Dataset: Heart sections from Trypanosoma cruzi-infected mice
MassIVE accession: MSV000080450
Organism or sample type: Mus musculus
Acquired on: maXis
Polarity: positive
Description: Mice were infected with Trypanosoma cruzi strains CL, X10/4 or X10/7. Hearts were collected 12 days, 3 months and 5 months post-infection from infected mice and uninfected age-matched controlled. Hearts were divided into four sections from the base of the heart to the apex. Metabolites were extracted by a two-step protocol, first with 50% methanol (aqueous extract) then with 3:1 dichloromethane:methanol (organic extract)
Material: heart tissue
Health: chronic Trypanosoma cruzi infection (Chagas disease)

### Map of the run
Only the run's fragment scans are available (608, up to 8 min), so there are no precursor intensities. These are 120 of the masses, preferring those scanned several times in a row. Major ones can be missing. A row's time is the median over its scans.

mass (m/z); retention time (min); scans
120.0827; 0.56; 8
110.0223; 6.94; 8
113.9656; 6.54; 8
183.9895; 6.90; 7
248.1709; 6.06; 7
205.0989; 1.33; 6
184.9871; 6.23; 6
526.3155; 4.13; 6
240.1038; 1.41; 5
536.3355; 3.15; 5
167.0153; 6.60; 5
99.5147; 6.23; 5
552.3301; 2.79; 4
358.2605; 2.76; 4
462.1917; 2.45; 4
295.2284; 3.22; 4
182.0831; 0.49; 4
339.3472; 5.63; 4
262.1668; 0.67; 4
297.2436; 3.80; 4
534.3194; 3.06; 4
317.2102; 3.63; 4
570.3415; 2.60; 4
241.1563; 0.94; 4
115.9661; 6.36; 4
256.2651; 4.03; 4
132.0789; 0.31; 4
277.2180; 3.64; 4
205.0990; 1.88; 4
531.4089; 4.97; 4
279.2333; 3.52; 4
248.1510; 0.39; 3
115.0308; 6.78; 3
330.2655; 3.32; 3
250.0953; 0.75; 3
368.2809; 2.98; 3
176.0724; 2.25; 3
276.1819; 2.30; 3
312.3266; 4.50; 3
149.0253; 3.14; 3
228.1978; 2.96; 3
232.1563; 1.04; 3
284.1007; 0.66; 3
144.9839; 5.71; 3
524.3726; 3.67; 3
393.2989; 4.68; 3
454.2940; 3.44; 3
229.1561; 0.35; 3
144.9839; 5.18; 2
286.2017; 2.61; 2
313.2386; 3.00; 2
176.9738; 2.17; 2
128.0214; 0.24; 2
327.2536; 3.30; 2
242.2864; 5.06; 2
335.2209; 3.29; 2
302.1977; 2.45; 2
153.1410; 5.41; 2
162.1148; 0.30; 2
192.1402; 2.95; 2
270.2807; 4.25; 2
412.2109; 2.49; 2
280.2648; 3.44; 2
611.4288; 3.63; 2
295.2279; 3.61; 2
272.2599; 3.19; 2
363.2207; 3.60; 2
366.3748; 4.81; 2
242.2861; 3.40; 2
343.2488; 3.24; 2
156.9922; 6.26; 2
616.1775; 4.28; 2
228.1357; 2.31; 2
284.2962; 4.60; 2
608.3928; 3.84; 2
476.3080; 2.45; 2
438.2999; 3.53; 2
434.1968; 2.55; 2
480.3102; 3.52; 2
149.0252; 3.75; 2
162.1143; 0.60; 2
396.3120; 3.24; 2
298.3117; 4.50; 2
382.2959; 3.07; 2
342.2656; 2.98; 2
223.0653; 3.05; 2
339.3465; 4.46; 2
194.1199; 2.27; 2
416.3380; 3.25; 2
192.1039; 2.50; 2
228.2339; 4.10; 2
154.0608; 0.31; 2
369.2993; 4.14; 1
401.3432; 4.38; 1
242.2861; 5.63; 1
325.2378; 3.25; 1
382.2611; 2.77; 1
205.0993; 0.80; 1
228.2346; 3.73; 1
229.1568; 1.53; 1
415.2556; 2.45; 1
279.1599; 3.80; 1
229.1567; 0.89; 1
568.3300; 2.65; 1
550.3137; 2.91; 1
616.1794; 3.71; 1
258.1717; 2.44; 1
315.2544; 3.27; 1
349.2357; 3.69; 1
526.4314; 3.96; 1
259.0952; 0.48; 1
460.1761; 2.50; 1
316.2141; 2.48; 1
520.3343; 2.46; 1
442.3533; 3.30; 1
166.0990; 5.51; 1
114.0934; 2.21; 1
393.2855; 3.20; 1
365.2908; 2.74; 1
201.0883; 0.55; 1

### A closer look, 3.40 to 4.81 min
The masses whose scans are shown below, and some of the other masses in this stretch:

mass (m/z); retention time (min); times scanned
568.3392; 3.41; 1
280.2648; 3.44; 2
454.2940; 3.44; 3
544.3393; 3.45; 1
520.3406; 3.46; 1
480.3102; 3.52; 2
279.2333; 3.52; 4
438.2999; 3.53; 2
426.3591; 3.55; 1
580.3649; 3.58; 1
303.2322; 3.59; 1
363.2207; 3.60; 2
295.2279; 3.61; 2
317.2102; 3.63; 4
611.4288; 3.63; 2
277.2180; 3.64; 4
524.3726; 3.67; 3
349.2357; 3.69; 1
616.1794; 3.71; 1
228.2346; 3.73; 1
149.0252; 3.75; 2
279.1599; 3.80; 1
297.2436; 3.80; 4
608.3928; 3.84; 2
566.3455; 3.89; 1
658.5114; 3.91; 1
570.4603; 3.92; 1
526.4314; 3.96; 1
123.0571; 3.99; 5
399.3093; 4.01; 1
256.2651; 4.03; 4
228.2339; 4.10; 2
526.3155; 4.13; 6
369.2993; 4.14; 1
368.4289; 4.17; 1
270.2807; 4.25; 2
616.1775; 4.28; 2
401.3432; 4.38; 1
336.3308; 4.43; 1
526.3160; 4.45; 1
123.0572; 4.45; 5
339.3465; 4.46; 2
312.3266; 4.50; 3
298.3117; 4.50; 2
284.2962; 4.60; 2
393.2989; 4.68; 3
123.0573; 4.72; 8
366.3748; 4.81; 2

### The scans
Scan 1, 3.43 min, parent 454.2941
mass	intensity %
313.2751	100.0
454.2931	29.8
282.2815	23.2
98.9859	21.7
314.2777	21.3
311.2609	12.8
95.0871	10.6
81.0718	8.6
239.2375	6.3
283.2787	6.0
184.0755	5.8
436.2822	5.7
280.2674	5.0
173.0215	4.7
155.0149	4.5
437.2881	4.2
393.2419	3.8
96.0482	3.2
Ion formula C21H45NO7P+; adduct and structure open. Likely class: Glycerophospholipids.
Peaks:
- m/z 454.2931 C21H45NO7P+ (precursor)
- m/z 436.2822 C21H43NO6P+ (loss of H2O)
- m/z 313.2751 C19H37O3+ (loss of C2H8NO4P)
- m/z 311.2609 C19H35O3+
- m/z 282.2815 C18H36NO+ (loss of C3H9O6P)
- m/z 239.2375 C16H31O+
- m/z 184.0755 C12H10NO+
- m/z 173.0215 C3H10O6P+
- m/z 98.9859 H4O4P+
- m/z 95.0871 C7H11+

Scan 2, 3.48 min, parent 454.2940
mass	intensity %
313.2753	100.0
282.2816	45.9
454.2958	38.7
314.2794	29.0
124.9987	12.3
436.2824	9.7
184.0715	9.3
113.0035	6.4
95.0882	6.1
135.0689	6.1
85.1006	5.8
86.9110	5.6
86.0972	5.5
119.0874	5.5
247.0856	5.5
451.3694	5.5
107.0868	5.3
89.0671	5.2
Ion formula C21H45NO7P+; adduct and structure open. Likely class: Glycerophospholipids.
Peaks:
- m/z 454.2958 C21H45NO7P+ (precursor)
- m/z 436.2824 C21H43NO6P+ (loss of H2O)
- m/z 313.2753 C19H37O3+ (loss of C2H8NO4P)
- m/z 282.2816 C18H36NO+ (loss of C3H9O6P)
- m/z 124.9987 C2H6O4P+
- m/z 107.0868 C8H11+
- m/z 86.0972 C5H12N+
- m/z 85.1006 C6H13+

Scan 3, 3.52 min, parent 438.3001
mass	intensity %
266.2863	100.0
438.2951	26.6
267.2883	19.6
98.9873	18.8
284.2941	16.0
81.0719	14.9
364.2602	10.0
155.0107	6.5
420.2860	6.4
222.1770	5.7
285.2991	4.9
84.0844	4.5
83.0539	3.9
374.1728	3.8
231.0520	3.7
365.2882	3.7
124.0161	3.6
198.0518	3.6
C21H45NO6P+; most likely C21H44NO6P as [M+H]+. No structure assigned. Likely class: Glycerophospholipids.
Peaks:
- m/z 438.2951 C21H45NO6P+ (precursor)
- m/z 420.2860 C21H43NO5P+ (loss of H2O)
- m/z 364.2602 C18H39NO4P+ (loss of C3H6O2)
- m/z 284.2941 C18H38NO+ (loss of C3H7O5P)
- m/z 266.2863 C18H36N+ (loss of C3H9O6P)
- m/z 155.0107 C3H8O5P+

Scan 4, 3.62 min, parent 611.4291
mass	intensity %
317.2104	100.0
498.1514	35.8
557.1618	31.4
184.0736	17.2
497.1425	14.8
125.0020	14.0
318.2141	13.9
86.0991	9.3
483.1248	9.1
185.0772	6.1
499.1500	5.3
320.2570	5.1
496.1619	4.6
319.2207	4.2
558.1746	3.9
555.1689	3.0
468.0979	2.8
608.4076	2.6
Ion formula C36H60NaO6+; adduct and structure open.

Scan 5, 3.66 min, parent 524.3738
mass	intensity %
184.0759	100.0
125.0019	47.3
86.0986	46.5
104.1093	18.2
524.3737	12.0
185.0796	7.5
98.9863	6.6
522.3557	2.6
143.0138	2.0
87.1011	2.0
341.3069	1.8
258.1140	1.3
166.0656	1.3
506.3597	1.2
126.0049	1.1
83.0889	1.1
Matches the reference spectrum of LPC 18:0: C26H54NO7P, ion [M+H]+. Alternative with the same formula: LPC 18:0 or its isomer PC O-18:0. (lysophosphatidylcholine).
Peaks:
- m/z 524.3737 C26H55NO7P+ (precursor)
- m/z 506.3597 C26H53NO6P+ (loss of H2O)
- m/z 341.3069 C21H41O3+ (loss of C5H14NO4P)
- m/z 184.0759 C12H10NO+
- m/z 166.0656 C12H8N+

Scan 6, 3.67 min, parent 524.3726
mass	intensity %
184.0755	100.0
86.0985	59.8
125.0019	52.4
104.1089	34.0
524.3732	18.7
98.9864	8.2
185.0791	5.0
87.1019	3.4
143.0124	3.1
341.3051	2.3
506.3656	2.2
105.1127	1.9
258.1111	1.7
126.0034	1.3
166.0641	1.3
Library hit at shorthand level: LPC 18:0 | C26H54NO7P | [M+H]+. The isomer LPC 18:0 or its isomer PC O-18:0 fits about as well. Class: lysophosphatidylcholine.
Peaks:
- m/z 524.3732 C26H55NO7P+ (precursor)
- m/z 506.3656 C26H53NO6P+ (loss of H2O)
- m/z 341.3051 C21H41O3+ (loss of C5H14NO4P)
- m/z 184.0755 C12H10NO+

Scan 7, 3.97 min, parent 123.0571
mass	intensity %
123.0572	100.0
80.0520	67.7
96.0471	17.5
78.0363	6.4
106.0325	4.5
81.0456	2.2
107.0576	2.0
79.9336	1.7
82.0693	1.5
Precursor loses HCN to 96.0471, HNCO to 80.0520.

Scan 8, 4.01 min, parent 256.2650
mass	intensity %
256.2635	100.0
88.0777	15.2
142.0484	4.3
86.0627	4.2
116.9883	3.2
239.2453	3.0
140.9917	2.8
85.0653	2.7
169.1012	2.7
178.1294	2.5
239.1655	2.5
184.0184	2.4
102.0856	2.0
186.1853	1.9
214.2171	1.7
Ion formula C16H34NO+; adduct and structure open. A better scan would help confirm this.

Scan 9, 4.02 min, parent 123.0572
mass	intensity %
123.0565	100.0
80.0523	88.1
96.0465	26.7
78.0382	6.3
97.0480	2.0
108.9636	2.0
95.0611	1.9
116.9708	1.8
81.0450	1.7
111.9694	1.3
Precursor loses HCN to 96.0465, HNCO to 80.0523.

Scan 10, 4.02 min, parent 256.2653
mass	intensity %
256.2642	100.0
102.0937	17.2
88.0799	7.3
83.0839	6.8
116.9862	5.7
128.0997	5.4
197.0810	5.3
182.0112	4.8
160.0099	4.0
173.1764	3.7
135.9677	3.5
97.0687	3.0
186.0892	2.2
Ion formula C16H34NO+; adduct and structure open. A better scan would help confirm this.

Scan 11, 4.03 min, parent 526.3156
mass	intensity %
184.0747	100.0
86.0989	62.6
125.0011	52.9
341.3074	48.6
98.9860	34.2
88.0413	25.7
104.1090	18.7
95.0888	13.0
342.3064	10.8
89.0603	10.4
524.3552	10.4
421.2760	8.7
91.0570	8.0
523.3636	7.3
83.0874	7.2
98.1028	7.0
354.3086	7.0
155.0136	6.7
Likely the lipid LPS 18:0 (C24H48NO9P, [M+H]+).
Peaks:
- m/z 341.3074 C21H41O3+ (loss of C3H8NO6P)
- m/z 125.0011 C2H6O4P+
- m/z 89.0603 C4H9O2+

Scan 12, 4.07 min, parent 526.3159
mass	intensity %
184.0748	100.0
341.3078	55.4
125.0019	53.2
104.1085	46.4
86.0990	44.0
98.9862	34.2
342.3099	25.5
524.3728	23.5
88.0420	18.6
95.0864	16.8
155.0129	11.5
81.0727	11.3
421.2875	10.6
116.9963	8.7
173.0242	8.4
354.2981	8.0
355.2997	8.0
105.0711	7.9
Likely the lipid LPS 18:0 (C24H48NO9P, [M+H]+).
Peaks:
- m/z 354.2981 C21H40NO3+ (loss of C3H9O6P)
- m/z 341.3078 C21H41O3+ (loss of C3H8NO6P)
- m/z 105.0711 C8H9+
- m/z 104.1085 C5H14NO+
- m/z 95.0864 C7H11+

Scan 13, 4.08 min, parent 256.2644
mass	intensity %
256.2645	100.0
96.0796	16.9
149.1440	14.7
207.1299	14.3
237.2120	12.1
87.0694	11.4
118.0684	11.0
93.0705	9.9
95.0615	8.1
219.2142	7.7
Tentative composition C16H34NO+. A better scan would help confirm this.

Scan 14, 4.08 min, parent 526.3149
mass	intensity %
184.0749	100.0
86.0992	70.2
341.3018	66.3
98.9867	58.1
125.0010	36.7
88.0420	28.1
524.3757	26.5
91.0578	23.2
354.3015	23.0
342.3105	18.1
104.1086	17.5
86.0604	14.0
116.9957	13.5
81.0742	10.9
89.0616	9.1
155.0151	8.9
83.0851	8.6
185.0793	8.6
Tentatively the lipid LPS 18:0 (C24H48NO9P, [M+H]+). A better scan would help confirm this.
Peaks:
- m/z 354.3015 C21H40NO3+ (loss of C3H9O6P)
- m/z 125.0010 C2H6O4P+
- m/z 104.1086 C5H14NO+
- m/z 86.0604 C4H8NO+
- m/z 83.0851 C6H11+

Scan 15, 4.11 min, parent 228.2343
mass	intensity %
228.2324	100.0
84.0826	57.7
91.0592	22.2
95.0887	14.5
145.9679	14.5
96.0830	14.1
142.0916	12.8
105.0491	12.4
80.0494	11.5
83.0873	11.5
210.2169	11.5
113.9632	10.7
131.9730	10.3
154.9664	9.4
Ion formula C14H30NO+; adduct and structure open. A better scan would help confirm this. Much of the strong signal is not assigned to this ion.

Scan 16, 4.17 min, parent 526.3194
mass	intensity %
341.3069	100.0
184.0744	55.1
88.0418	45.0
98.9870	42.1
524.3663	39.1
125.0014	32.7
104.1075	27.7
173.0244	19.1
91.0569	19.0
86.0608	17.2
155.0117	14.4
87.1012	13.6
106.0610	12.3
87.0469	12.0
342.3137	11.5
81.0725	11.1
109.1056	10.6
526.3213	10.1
Tentatively the lipid LPS 18:0 (C24H48NO9P, [M+H]+). A better scan would help confirm this.
Peaks:
- m/z 341.3069 C21H41O3+ (loss of C3H8NO6P)
- m/z 125.0014 C2H6O4P+
- m/z 104.1075 C5H14NO+
- m/z 86.0608 C4H8NO+

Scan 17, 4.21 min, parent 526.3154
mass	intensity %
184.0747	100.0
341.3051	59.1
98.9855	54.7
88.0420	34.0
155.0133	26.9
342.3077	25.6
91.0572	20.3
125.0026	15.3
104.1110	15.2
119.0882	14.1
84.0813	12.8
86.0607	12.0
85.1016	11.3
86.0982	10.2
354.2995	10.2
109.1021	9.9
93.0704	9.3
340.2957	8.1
Likely the lipid LPS 18:0 (C24H48NO9P, [M+H]+).
Peaks:
- m/z 354.2995 C21H40NO3+ (loss of C3H9O6P)
- m/z 341.3051 C21H41O3+ (loss of C3H8NO6P)
- m/z 109.1021 C8H13+
- m/z 98.9855 H4O4P+
- m/z 93.0704 C7H9+
- m/z 86.0607 C4H8NO+
- m/z 85.1016 C6H13+
- m/z 84.0813 C5H10N+

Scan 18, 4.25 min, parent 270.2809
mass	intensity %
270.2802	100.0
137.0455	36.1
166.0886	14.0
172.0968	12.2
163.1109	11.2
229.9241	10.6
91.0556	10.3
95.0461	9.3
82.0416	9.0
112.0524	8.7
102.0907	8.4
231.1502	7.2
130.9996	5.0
Tentative composition C17H36NO+. A better scan would help confirm this.

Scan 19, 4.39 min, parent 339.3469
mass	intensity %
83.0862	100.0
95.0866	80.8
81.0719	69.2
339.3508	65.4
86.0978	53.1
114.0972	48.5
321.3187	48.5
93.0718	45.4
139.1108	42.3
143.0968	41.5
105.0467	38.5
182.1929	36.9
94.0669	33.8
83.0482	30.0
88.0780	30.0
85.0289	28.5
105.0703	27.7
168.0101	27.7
Fragments with one fitting formula: 105.0703 C8H9+, 95.0866 C7H11+, 94.0669 C6H8N+, 86.0978 C5H12N+, 85.0289 C4H5O2+, 83.0862 C6H11+. Often a marker: 86.0978 (leucine or isoleucine immonium); isomers are possible.

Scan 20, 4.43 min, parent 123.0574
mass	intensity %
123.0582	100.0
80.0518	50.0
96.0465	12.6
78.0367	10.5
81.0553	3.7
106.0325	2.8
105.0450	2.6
Precursor loses HCN to 96.0465, HNCO to 80.0518, CH3NO to 78.0367.

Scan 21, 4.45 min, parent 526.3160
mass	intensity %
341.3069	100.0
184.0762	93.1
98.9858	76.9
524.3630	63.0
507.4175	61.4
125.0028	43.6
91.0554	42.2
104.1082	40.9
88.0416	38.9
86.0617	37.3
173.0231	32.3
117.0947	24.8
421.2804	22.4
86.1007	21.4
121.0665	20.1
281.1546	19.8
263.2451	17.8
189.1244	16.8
Tentatively the lipid LPS 18:0 (C24H48NO9P, [M+H]+).
Peaks:
- m/z 341.3069 C21H41O3+ (loss of C3H8NO6P)
- m/z 281.1546 C19H21O2+
- m/z 184.0762 C12H10NO+
- m/z 121.0665 C8H9O+
- m/z 104.1082 C5H14NO+
- m/z 98.9858 H4O4P+
- m/z 91.0554 C7H7+
- m/z 86.0617 C4H8NO+

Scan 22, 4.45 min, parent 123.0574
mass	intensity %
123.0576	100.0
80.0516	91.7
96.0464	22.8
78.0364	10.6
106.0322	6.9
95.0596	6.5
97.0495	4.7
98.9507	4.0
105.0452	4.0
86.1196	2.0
Precursor loses HCN to 96.0464, HNCO to 80.0516, CH3NO to 78.0364.

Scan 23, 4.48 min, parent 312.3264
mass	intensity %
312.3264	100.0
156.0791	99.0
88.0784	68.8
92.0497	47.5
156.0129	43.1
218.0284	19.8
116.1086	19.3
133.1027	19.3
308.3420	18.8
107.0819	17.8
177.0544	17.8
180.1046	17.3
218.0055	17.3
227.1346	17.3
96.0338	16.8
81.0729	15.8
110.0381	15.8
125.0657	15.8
Tentative composition C20H42NO+. A better scan would help confirm this. Much of the strong signal is not assigned to this ion.

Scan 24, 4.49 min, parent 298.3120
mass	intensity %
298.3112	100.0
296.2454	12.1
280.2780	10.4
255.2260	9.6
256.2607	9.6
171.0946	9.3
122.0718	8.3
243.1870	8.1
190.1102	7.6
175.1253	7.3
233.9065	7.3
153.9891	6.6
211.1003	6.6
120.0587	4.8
Tentative composition C19H40NO+. A better scan would help confirm this.

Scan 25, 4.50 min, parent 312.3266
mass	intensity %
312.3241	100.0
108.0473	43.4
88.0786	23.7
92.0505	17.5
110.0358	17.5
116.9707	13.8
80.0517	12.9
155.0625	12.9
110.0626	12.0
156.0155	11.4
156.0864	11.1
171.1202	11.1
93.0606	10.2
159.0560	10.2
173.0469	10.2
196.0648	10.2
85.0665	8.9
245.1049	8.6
Tentative composition C20H42NO+. A better scan would help confirm this. Much of the strong signal is not assigned to this ion.

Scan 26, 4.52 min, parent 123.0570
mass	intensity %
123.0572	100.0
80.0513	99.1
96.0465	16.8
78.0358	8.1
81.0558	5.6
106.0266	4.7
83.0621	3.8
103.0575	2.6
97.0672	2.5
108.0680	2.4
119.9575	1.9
Precursor loses HCN to 96.0465, HNCO to 80.0513.

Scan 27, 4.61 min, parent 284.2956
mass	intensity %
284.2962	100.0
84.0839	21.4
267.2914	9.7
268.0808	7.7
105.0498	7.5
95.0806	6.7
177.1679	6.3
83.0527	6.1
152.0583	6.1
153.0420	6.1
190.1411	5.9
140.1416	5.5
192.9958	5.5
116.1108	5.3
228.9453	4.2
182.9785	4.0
Ion formula C18H38NO+; adduct and structure open. A better scan would help confirm this.

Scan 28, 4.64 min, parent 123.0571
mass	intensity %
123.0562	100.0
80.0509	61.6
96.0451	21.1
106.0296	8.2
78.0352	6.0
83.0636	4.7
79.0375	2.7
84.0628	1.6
Precursor loses NH3 to 106.0296, HCN to 96.0451, HNCO to 80.0509. Fragments with one fitting formula: 80.0509 C5H6N+.

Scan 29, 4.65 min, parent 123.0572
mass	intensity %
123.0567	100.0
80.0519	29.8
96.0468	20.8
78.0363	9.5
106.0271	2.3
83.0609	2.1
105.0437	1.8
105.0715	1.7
Precursor loses HCN to 96.0468, HNCO to 80.0519, CH3NO to 78.0363. Fragments with one fitting formula: 83.0609 C4H7N2+.

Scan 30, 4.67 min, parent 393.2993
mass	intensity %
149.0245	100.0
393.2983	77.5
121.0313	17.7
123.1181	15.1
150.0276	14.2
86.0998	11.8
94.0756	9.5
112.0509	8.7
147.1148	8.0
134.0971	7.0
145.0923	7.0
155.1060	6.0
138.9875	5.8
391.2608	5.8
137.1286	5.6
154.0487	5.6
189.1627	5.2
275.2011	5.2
Tentative composition C22H42NaO4+. This ion alone may not settle the call.

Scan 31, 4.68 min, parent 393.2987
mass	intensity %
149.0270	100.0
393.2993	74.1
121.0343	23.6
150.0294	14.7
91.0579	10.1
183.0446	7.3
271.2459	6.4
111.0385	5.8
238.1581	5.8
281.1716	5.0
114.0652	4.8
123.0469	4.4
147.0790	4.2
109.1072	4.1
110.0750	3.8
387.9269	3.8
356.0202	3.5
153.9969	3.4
Tentative composition C22H42NaO4+. This ion alone may not settle the call. Much of the strong signal is not assigned to this ion.

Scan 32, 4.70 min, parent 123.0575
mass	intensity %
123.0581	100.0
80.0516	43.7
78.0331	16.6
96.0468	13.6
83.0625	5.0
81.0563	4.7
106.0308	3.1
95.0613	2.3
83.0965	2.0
Precursor loses HCN to 96.0468, HNCO to 80.0516. Fragments with one fitting formula: 95.0613 C5H7N2+.

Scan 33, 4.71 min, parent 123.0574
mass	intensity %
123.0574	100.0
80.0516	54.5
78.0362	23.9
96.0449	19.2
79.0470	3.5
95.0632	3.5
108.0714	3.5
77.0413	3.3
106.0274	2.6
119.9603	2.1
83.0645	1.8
Precursor loses HNCO to 80.0516, CH3NO to 78.0362.

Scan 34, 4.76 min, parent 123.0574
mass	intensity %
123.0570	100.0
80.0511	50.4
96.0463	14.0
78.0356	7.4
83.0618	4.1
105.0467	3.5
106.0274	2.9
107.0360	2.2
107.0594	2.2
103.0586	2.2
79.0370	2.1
Precursor loses HCN to 96.0463, HNCO to 80.0511, CH3NO to 78.0356. Fragments with one fitting formula: 83.0618 C4H7N2+, 80.0511 C5H6N+.

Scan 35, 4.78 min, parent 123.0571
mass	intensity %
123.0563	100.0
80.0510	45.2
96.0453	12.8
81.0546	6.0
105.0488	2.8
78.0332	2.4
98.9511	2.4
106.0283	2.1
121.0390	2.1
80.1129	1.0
Precursor loses HCN to 96.0453, HNCO to 80.0510. Fragments with one fitting formula: 80.0510 C5H6N+.

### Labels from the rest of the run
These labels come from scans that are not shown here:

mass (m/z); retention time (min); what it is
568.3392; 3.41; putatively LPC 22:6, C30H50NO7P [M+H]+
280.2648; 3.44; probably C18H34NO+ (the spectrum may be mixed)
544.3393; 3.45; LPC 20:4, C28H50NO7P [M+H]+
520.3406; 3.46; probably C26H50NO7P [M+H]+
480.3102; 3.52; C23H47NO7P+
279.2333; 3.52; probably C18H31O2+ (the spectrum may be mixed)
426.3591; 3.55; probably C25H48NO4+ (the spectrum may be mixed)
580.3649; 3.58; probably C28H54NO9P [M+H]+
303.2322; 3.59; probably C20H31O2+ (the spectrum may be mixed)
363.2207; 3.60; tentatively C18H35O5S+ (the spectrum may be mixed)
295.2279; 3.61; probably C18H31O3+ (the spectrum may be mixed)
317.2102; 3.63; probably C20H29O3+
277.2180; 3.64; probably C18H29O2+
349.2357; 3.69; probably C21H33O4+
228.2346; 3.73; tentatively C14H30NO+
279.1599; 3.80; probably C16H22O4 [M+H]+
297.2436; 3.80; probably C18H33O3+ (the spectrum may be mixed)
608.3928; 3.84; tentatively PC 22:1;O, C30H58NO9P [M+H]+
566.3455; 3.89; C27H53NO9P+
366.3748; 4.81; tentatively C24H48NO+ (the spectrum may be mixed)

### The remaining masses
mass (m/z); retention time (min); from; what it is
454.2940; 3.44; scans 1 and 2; C21H45NO7P+
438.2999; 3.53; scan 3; probably C21H44NO6P [M+H]+
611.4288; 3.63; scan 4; C36H60NaO6+
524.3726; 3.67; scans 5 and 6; putatively LPC 18:0 or an isomer, C26H54NO7P [M+H]+
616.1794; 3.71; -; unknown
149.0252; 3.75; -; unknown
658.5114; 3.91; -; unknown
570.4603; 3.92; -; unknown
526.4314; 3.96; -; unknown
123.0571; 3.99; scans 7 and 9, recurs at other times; unknown (perhaps background, or a peak's tail)
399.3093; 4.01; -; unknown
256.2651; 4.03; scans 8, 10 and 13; probably C16H34NO+
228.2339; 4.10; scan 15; probably C14H30NO+ (the spectrum may be mixed)
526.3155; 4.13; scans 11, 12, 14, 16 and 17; likely LPS 18:0, C24H48NO9P [M+H]+
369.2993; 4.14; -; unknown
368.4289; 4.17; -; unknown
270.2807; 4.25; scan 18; tentatively C17H36NO+
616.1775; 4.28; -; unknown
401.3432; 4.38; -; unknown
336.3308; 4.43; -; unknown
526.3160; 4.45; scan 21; tentatively LPS 18:0, C24H48NO9P [M+H]+
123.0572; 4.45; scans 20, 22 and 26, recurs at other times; unknown (perhaps background, or a peak's tail)
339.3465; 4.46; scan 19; unknown
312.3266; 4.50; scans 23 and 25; tentatively C20H42NO+ (the spectrum may be mixed)
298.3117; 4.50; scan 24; tentatively C19H40NO+
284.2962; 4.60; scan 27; probably C18H38NO+
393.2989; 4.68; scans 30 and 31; tentatively C22H42NaO4+
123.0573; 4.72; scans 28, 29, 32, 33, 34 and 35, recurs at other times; unknown (perhaps background, or a peak's tail)